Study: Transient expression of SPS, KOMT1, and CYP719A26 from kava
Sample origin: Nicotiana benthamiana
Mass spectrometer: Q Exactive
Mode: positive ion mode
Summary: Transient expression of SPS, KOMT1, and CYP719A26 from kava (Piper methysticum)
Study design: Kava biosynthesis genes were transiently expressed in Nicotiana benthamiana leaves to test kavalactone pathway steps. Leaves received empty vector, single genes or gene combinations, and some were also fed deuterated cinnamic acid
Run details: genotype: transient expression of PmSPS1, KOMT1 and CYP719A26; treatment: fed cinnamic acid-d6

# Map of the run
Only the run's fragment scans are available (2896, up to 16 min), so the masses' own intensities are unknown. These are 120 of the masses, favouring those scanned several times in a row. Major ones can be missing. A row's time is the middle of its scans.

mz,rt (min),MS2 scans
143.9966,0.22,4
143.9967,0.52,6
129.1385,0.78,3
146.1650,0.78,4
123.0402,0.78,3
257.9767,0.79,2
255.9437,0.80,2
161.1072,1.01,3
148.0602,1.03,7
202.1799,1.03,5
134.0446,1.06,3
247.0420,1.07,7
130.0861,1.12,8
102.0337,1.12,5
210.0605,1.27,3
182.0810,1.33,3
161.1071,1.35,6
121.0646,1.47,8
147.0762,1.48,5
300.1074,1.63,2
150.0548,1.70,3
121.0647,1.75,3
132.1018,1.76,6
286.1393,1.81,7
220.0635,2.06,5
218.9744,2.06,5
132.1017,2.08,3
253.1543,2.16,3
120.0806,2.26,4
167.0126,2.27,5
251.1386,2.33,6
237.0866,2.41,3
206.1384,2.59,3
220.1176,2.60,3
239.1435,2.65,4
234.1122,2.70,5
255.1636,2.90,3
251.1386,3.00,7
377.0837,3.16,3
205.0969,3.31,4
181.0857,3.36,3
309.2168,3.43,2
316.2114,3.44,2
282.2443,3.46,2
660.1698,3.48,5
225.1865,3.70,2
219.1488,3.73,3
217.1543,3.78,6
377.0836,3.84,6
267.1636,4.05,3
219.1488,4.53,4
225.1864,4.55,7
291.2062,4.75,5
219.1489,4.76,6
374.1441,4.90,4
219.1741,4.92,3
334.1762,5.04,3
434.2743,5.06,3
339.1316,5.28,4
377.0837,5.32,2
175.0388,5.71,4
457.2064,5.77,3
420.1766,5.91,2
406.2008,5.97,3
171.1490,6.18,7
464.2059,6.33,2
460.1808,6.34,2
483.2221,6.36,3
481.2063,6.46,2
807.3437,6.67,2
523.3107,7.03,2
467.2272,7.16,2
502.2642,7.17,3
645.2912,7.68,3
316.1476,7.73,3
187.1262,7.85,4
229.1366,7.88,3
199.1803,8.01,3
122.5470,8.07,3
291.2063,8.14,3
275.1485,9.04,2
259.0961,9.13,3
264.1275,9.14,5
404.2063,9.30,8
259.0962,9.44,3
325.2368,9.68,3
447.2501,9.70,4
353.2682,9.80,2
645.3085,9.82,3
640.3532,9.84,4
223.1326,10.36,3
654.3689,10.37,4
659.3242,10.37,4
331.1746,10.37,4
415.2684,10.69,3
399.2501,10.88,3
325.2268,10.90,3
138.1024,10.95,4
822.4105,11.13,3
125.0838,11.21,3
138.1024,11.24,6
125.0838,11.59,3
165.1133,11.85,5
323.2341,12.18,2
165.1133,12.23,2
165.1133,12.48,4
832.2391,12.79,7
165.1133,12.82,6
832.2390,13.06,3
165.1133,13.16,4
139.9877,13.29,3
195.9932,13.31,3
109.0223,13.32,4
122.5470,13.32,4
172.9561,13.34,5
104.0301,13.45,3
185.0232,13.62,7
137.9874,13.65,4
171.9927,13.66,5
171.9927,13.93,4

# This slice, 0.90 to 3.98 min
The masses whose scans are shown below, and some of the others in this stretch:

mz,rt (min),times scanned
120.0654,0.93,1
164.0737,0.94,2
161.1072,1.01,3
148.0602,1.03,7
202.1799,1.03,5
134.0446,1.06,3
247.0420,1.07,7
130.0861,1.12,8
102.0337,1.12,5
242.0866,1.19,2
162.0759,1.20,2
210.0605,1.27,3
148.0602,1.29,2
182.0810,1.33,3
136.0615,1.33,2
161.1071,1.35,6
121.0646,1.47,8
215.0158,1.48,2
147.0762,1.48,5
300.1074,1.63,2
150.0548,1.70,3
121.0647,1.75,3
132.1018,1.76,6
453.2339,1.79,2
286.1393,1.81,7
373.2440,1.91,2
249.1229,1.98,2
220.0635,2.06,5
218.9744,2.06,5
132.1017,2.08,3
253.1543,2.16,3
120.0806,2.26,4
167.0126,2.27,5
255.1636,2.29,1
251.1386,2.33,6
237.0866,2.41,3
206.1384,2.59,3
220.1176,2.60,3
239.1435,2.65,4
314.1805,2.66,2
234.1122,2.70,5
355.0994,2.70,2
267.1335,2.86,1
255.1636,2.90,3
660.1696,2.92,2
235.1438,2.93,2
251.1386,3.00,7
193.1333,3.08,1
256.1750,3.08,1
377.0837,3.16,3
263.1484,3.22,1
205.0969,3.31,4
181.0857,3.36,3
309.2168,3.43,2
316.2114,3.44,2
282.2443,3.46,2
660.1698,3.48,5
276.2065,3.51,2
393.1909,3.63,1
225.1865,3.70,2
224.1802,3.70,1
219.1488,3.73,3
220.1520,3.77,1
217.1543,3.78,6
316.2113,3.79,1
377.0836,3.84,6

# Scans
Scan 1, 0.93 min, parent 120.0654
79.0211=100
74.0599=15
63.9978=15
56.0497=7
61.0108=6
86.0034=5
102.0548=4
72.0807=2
Ion formula C4H10NO3+; adduct and structure open. Much of the strong signal is not assigned to this ion.

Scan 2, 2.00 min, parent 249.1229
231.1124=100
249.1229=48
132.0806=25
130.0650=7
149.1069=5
C13H17N2O3+; most likely C13H16N2O3 as [M+H]+. No structure assigned. (p = 0.90).
Peak assignments: 130.0650: C9H8N+; 132.0806: C9H10N+; 149.1069: C9H13N2+; 231.1124: C13H15N2O2+ (H2O lost); 249.1229: precursor

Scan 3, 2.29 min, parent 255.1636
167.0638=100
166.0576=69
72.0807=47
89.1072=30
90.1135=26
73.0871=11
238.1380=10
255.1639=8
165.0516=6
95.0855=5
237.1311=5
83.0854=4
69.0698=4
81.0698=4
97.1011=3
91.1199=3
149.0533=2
Neutral losses: NH3 to 238.1380. Low-mass fragments fit 95.0855 C7H11+, 89.1072 C4H13N2+, 72.0807 C4H10N+.

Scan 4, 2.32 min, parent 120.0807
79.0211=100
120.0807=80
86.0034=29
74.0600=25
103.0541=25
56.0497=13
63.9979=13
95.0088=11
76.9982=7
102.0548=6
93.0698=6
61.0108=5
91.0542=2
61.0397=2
Ion formula C8H10N+; adduct and structure open. Much of the strong signal is not assigned to this ion.

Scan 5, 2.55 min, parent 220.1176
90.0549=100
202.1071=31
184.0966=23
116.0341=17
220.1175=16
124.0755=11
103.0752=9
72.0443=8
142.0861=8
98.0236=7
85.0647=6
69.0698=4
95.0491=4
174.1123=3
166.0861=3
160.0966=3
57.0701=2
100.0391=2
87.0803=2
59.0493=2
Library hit: pantothenic acid; C9H17NO5; [M+H]+; CC(C)(CO)C(O)C(=O)NCCC(=O)O. (Organic oxygen compounds / Organooxygen compounds).
Peak assignments: 57.0701: C4H9+; 59.0493: C3H7O+; 69.0698: C5H9+; 72.0443: C3H6NO+; 85.0647: C5H9O+; 87.0803: C5H11O+; 90.0549: C3H8NO2+; 95.0491: C6H7O+; 98.0236: C4H4NO2+; 100.0391: C4H6NO2+; 103.0752: C5H11O2+ from *C(O)C(C)(C)CO; 116.0341: C4H6NO3+ from *C(=O)NCCC(=O)O; 124.0755: C7H10NO+; 142.0861: C7H12NO2+ (C2H6O3 lost); 160.0966: C7H14NO3+ from *CNC(=O)C(O)C(C)(C)CO; 166.0861: C9H12NO2+ (3 H2O lost); 174.1123: C8H16NO3+ (CH2O2 lost); 184.0966: C9H14NO3+ (2 H2O lost); 202.1071: C9H16NO4+ (H2O lost); 220.1175: precursor

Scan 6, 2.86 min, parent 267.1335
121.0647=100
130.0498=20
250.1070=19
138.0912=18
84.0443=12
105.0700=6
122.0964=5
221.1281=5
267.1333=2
Likely gamma-glutamyltyramine, NC(CCC(=O)NCCc1ccc(O)cc1)C(=O)O (C13H18N2O4, [M+H]+). (p = 0.72). Class: Carboxylic acids and derivatives.
Possible structures for C13H18N2O4 [M+H]+ (probability): gamma-glutamyltyramine, NC(CCC(=O)NCCc1ccc(O)cc1)C(=O)O: 0.72; NC(=O)CCC(NCCc1ccc(O)cc1)C(=O)O: 0.03; none of these: 0.25
Peak assignments: 84.0443: C4H6NO+; 105.0700: C8H9+; 121.0647: C8H9O+ from *CCc1ccc(O)cc1; 122.0964: C8H12N+; 130.0498: C5H8NO3+ from *C(=O)CCC(N)C(=O)O; 138.0912: C8H12NO+ from *NCCc1ccc(O)cc1; 221.1281: C12H17N2O2+ (CH2O2 lost); 250.1070: C13H16NO4+ (NH3 lost); 267.1333: precursor

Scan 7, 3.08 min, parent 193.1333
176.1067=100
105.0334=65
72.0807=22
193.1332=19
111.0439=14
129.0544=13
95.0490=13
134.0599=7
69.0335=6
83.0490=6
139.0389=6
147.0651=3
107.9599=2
[M+H]+ of C11H16N2O; best candidate, uncertain: Aminobutyl benzamide, NCCCCNC(=O)c1ccccc1. (p = 0.66). Class: Benzene and substituted derivatives.
Possible structures for C11H16N2O [M+H]+ (probability): Aminobutyl benzamide, NCCCCNC(=O)c1ccccc1: 0.66; none of these: 0.34
Peak assignments: 69.0335: C4H5O+; 72.0807: C4H10N+; 83.0490: C5H7O+; 95.0490: C6H7O+ (C5H10N2 lost); 105.0334: C7H5O+ (C4H12N2 lost); 134.0599: C8H8NO+ (C3H9N lost); 176.1067: C11H14NO+ (NH3 lost); 193.1332: precursor

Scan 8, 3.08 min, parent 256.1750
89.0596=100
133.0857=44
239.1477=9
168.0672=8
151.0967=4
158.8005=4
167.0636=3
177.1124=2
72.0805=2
Likely pentaethylene glycol, OCCOCCOCCOCCOCCO (C10H22O6, [M+NH4]+). (p = 0.89). Class: Organooxygen compounds.
Possible structures for C10H22O6 [M+NH4]+ (probability): pentaethylene glycol, OCCOCCOCCOCCOCCO: 0.89; none of these: 0.11
Peak assignments: 89.0596: C4H9O2+ from *CCOCCO; 133.0857: C6H13O3+ from *CCOCCOCCO; 151.0967: C6H15O4+ from *OCCOCCOCCO; 239.1477: C10H23O6+ (NH3 lost)

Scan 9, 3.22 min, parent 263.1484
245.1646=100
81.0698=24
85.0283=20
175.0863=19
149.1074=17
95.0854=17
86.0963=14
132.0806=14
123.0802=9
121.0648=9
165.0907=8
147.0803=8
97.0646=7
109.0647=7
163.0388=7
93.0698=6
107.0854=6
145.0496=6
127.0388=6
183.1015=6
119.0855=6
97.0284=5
Low-mass fragments fit 149.1074 C9H13N2+, 145.0496 C6H9O4+, 132.0806 C9H10N+, 97.0646 C6H9O+, 95.0854 C7H11+, 86.0963 C5H12N+, 85.0283 C4H5O2+, 81.0698 C6H9+.

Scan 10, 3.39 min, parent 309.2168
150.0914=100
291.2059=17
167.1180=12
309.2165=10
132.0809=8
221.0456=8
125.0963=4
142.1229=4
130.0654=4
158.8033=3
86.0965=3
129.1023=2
C17H29N2O3+; most likely C17H28N2O3 as [M+H]+. No structure assigned. (p = 0.83).
Peak assignments: 125.0963: C8H13O+; 132.0809: C9H10N+; 142.1229: C8H16NO+; 150.0914: C9H12NO+; 167.1180: C9H15N2O+; 291.2059: C17H27N2O2+ (H2O lost); 309.2165: precursor

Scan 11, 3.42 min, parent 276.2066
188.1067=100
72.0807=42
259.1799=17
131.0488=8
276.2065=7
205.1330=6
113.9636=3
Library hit: NCCCCNCCCNC(=O)C=Cc1ccccc1; C16H25N3O; [M+H]+.
Peak assignments: 72.0807: C4H10N+ from *CCCCN; 131.0488: C9H7O+ from *C(=O)C=Cc1ccccc1; 188.1067: C12H14NO+ from *CCCNC(=O)C=Cc1ccccc1; 205.1330: C12H17N2O+ from *NCCCNC(=O)C=Cc1ccccc1; 259.1799: C16H23N2O+ (NH3 lost); 276.2065: precursor

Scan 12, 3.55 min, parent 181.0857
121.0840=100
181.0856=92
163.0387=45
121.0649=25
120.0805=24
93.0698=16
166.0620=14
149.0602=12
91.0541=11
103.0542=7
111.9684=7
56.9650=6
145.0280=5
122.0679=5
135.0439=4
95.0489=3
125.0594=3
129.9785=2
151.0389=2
Neutral losses: CH4O to 149.0602, C2H4O2 to 121.0649. Low-mass fragments fit 121.0649 C8H9O+, 120.0805 C8H10N+, 103.0542 C8H7+, 93.0698 C7H9+, 91.0541 C7H7+. Possible markers: 120.0805 (phenylalanine immonium).

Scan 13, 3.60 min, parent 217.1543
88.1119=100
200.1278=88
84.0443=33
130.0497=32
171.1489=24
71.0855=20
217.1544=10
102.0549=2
C10H21N2O3+; most likely C10H20N2O3 as [M+H]+. No structure assigned. (p = 1.00). Class: Carboxylic acids and derivatives.
Possible structures for C10H20N2O3 [M+H]+ (probability): 2-amino-5-oxo-5-(pentylamino)pentanoic acid, CCCCCNC(=O)CCC(N)C(=O)O: 0.17; CC(C)CCNC(=O)CCC(N)C(=O)O (in silico): 0.08; 2-amino-5-(2-methylbutylamino)-5-oxopentanoic acid, CCC(C)CNC(=O)CCC(N)C(=O)O (in silico): 0.05; none of these: 0.70
Peak assignments: 71.0855: C5H11+; 84.0443: C4H6NO+; 88.1119: C5H14N+; 130.0497: C5H8NO3+ (C5H13N lost); 171.1489: C9H19N2O+ (CH2O2 lost); 200.1278: C10H18NO3+ (NH3 lost); 217.1544: precursor

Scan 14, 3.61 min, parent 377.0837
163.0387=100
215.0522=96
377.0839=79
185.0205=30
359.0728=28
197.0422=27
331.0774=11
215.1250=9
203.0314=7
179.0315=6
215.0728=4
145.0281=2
[M+Na]+ of Chlorogenic Acid (C16H18O9); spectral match. O=C(C=Cc1ccc(O)c(O)c1)OC1CC(O)(C(=O)O)CC(O)C1O. Class: Organic oxygen compounds > Organooxygen compounds.
Peak assignments: 163.0387: C9H7O3+ caffeoyl acylium; 185.0205: C9H6NaO3+; 197.0422: C7H10NaO5+; 215.0522: C7H12NaO6+; 359.0728: C16H16NaO8+ (H2O lost); 377.0839: precursor

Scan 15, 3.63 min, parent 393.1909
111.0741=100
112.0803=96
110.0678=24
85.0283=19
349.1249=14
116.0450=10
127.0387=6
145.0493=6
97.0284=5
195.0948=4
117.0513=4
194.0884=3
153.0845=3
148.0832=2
Low-mass fragments fit 145.0493 C6H9O4+, 127.0387 C6H7O3+, 85.0283 C4H5O2+.

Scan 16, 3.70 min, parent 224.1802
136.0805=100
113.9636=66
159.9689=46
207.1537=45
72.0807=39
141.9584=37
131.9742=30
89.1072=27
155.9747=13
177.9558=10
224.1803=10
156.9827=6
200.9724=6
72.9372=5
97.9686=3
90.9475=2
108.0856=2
Neutral losses: NH3 to 207.1537. Low-mass fragments fit 89.1072 C4H13N2+.

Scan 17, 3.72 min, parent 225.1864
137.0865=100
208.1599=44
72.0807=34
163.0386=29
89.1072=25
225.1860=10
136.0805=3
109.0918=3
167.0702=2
Neutral losses: NH3 to 208.1599.

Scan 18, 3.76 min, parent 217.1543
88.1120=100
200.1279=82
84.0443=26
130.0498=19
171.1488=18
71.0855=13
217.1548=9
C10H21N2O3+; most likely C10H20N2O3 as [M+H]+. No structure assigned. (p = 1.00). Class: Carboxylic acids and derivatives.
Possible structures for C10H20N2O3 [M+H]+ (probability): 2-amino-5-oxo-5-(pentylamino)pentanoic acid, CCCCCNC(=O)CCC(N)C(=O)O: 0.17; CC(C)CCNC(=O)CCC(N)C(=O)O (in silico): 0.08; 2-amino-5-(2-methylbutylamino)-5-oxopentanoic acid, CCC(C)CNC(=O)CCC(N)C(=O)O (in silico): 0.05; none of these: 0.70
Peak assignments: 71.0855: C5H11+; 84.0443: C4H6NO+; 88.1120: C5H14N+; 130.0498: C5H8NO3+ (C5H13N lost); 171.1488: C9H19N2O+ (CH2O2 lost); 200.1279: C10H18NO3+ (NH3 lost); 217.1548: precursor

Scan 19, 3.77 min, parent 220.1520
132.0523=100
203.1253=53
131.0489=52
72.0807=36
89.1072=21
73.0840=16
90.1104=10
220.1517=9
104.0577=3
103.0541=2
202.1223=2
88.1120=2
Ion formula C13H19N2O+; adduct and structure open. What was isolated is the M+1 isotope of that ion.

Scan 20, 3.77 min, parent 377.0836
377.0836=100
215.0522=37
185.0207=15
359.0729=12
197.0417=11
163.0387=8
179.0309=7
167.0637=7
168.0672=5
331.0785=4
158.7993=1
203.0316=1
Level 2: Chlorogenic Acid | C16H18O9 | [M+Na]+ | O=C(C=Cc1ccc(O)c(O)c1)OC1CC(O)(C(=O)O)CC(O)C1O. Class: Organic oxygen compounds / Organooxygen compounds.
Peak assignments: 163.0387: C9H7O3+ caffeoyl acylium; 179.0309: C7H8NaO4+; 185.0207: C9H6NaO3+; 197.0417: C7H10NaO5+; 215.0522: C7H12NaO6+; 359.0729: C16H16NaO8+ (H2O lost); 377.0836: precursor

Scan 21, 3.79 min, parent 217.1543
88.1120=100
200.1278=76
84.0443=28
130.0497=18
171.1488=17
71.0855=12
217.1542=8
C10H21N2O3+; most likely C10H20N2O3 as [M+H]+. No structure assigned. (p = 1.00). Class: Carboxylic acids and derivatives.
Possible structures for C10H20N2O3 [M+H]+ (probability): 2-amino-5-oxo-5-(pentylamino)pentanoic acid, CCCCCNC(=O)CCC(N)C(=O)O: 0.17; CC(C)CCNC(=O)CCC(N)C(=O)O (in silico): 0.08; 2-amino-5-(2-methylbutylamino)-5-oxopentanoic acid, CCC(C)CNC(=O)CCC(N)C(=O)O (in silico): 0.05; none of these: 0.70
Peak assignments: 71.0855: C5H11+; 84.0443: C4H6NO+; 88.1120: C5H14N+; 130.0497: C5H8NO3+ (C5H13N lost); 171.1488: C9H19N2O+ (CH2O2 lost); 200.1278: C10H18NO3+ (NH3 lost); 217.1542: precursor

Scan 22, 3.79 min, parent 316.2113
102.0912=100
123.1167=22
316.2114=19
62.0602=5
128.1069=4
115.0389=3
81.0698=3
C16H30NO5+; most likely C16H29NO5 as [M+H]+. No structure assigned. (p = 0.91). Class: Fatty Acyls.
Possible structures for C16H29NO5 [M+H]+ (probability): COC(=O)CCC(=O)OCCN1C(C)(C)CC(O)CC1(C)C: 0.11; CC1(C)CC(OC(=O)CCCC(=O)O)CC(C)(C)N1CCO (in silico): 0.03; COC(=O)CCC(=O)OC1CC(C)(C)N(CCO)C(C)(C)C1 (in silico): 0.03; none of these: 0.83
Peak assignments: 62.0602: C2H8NO+; 102.0912: C5H12NO+; 123.1167: C9H15+; 316.2114: precursor

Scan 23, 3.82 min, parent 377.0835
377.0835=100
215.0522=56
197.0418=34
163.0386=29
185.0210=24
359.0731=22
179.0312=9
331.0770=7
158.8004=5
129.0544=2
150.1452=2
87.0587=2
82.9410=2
Neutral formula C16H18O9 ([M+Na]+); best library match Chlorogenic Acid, SMILES O=C(C=Cc1ccc(O)c(O)c1)OC1CC(O)(C(=O)O)CC(O)C1O. Belongs to Organic oxygen compounds > Organooxygen compounds.
Peak assignments: 163.0386: C9H7O3+ caffeoyl acylium; 179.0312: C7H8NaO4+; 185.0210: C9H6NaO3+; 197.0418: C7H10NaO5+; 215.0522: C7H12NaO6+; 359.0731: C16H16NaO8+ (H2O lost); 377.0835: precursor

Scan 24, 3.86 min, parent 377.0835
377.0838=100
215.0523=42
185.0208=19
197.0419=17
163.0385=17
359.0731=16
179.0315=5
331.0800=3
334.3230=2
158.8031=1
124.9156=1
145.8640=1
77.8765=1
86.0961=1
C16H18O9, seen as [M+Na]+. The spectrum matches Chlorogenic Acid, O=C(C=Cc1ccc(O)c(O)c1)OC1CC(O)(C(=O)O)CC(O)C1O (MSI level 2). (Organic oxygen compounds > Organooxygen compounds).
Peak assignments: 163.0385: C9H7O3+ caffeoyl acylium; 179.0315: C7H8NaO4+; 185.0208: C9H6NaO3+; 197.0419: C7H10NaO5+; 215.0523: C7H12NaO6+; 359.0731: C16H16NaO8+ (H2O lost); 377.0838: precursor

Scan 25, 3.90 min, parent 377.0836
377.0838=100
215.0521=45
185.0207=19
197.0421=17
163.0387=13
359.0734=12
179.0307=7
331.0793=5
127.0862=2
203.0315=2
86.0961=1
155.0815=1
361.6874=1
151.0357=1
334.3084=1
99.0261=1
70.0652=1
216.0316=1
[M+Na]+, C16H18O9, O=C(C=Cc1ccc(O)c(O)c1)OC1CC(O)(C(=O)O)CC(O)C1O, Chlorogenic Acid [level 2]. (Organic oxygen compounds / Organooxygen compounds).
Peak assignments: 163.0387: C9H7O3+ caffeoyl acylium; 179.0307: C7H8NaO4+; 185.0207: C9H6NaO3+; 197.0421: C7H10NaO5+; 215.0521: C7H12NaO6+; 359.0734: C16H16NaO8+ (H2O lost); 377.0838: precursor

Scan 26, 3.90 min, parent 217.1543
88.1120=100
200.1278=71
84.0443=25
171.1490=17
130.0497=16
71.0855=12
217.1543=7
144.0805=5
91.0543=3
C10H21N2O3+; most likely C10H20N2O3 as [M+H]+. No structure assigned. (p = 1.00). Class: Carboxylic acids and derivatives.
Possible structures for C10H20N2O3 [M+H]+ (probability): 2-amino-5-oxo-5-(pentylamino)pentanoic acid, CCCCCNC(=O)CCC(N)C(=O)O: 0.17; CC(C)CCNC(=O)CCC(N)C(=O)O (in silico): 0.08; 2-amino-5-(2-methylbutylamino)-5-oxopentanoic acid, CCC(C)CNC(=O)CCC(N)C(=O)O (in silico): 0.05; none of these: 0.70
Peak assignments: 71.0855: C5H11+; 84.0443: C4H6NO+; 88.1120: C5H14N+; 130.0497: C5H8NO3+ (C5H13N lost); 171.1490: C9H19N2O+ (CH2O2 lost); 200.1278: C10H18NO3+ (NH3 lost); 217.1543: precursor

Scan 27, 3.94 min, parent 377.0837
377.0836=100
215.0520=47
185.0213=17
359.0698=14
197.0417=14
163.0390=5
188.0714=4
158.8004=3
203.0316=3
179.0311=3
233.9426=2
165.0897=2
Neutral formula C16H18O9 ([M+Na]+); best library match Chlorogenic Acid, SMILES O=C(C=Cc1ccc(O)c(O)c1)OC1CC(O)(C(=O)O)CC(O)C1O. Class: Organic oxygen compounds > Organooxygen compounds.
Peak assignments: 163.0390: C9H7O3+ caffeoyl acylium; 179.0311: C7H8NaO4+; 185.0213: C9H6NaO3+; 197.0417: C7H10NaO5+; 215.0520: C7H12NaO6+; 377.0836: precursor

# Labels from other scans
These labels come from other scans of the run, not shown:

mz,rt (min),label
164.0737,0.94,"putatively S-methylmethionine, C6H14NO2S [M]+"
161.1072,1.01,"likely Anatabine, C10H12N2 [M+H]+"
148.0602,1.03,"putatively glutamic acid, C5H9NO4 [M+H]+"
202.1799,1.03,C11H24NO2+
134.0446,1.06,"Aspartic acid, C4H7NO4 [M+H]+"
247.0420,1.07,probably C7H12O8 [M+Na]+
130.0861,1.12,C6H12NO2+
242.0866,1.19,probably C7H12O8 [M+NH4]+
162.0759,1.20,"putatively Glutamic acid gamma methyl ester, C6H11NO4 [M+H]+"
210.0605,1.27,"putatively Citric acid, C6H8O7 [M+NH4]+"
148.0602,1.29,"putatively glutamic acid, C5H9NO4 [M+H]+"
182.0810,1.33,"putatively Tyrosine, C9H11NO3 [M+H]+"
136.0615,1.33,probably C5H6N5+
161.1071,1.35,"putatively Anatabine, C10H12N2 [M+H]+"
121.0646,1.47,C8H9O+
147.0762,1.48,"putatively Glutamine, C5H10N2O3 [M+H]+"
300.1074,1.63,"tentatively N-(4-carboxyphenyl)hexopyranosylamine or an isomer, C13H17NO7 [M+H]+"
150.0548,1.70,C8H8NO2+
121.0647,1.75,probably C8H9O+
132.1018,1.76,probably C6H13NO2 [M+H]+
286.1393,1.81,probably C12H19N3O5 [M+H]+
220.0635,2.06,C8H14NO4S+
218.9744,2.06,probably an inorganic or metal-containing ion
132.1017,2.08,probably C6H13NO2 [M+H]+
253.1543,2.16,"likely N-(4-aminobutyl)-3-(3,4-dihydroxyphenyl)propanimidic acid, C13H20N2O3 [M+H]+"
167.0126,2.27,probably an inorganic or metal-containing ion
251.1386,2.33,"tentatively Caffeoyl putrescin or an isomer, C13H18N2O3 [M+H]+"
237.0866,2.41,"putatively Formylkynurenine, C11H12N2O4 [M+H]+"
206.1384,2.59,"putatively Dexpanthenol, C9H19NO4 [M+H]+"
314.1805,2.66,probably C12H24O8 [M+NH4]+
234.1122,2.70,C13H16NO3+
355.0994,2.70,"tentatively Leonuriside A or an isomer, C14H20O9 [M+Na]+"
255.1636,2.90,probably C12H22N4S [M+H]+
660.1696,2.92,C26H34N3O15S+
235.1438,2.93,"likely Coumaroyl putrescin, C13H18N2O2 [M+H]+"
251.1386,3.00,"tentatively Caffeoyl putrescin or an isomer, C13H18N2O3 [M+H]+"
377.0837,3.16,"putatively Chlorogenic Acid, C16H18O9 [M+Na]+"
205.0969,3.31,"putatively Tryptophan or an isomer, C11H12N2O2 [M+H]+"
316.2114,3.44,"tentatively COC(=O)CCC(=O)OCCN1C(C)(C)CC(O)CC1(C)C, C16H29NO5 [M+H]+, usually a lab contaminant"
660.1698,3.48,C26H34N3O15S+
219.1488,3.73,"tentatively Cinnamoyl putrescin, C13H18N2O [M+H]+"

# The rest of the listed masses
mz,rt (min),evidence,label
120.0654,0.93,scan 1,probably C4H10NO3+ (the spectrum may be mixed)
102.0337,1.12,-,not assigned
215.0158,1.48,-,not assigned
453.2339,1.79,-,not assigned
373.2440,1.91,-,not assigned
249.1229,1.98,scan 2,probably C13H16N2O3 [M+H]+
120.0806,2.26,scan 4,probably C8H10N+ (the spectrum may be mixed)
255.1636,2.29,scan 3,not assigned
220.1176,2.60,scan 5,"putatively pantothenic acid, C9H17NO5 [M+H]+"
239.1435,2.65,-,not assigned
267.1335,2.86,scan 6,"likely gamma-glutamyltyramine, C13H18N2O4 [M+H]+"
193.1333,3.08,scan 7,"tentatively Aminobutyl benzamide, C11H16N2O [M+H]+"
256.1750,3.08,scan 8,"likely pentaethylene glycol, C10H22O6 [M+NH4]+, usually a lab contaminant"
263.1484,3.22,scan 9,not assigned
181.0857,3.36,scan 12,not assigned
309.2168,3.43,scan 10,probably C17H28N2O3 [M+H]+
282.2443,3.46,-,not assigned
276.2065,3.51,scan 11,"putatively NCCCCNCCCNC(=O)C=Cc1ccccc1, C16H25N3O [M+H]+"
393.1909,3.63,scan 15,not assigned
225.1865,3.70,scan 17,not assigned
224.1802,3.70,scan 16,not assigned
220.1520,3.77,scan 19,perhaps an isotope peak of C13H19N2O+
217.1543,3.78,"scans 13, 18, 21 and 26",probably C10H20N2O3 [M+H]+
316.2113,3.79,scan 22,probably C16H29NO5 [M+H]+
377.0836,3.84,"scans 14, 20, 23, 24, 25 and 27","putatively Chlorogenic Acid, C16H18O9 [M+Na]+"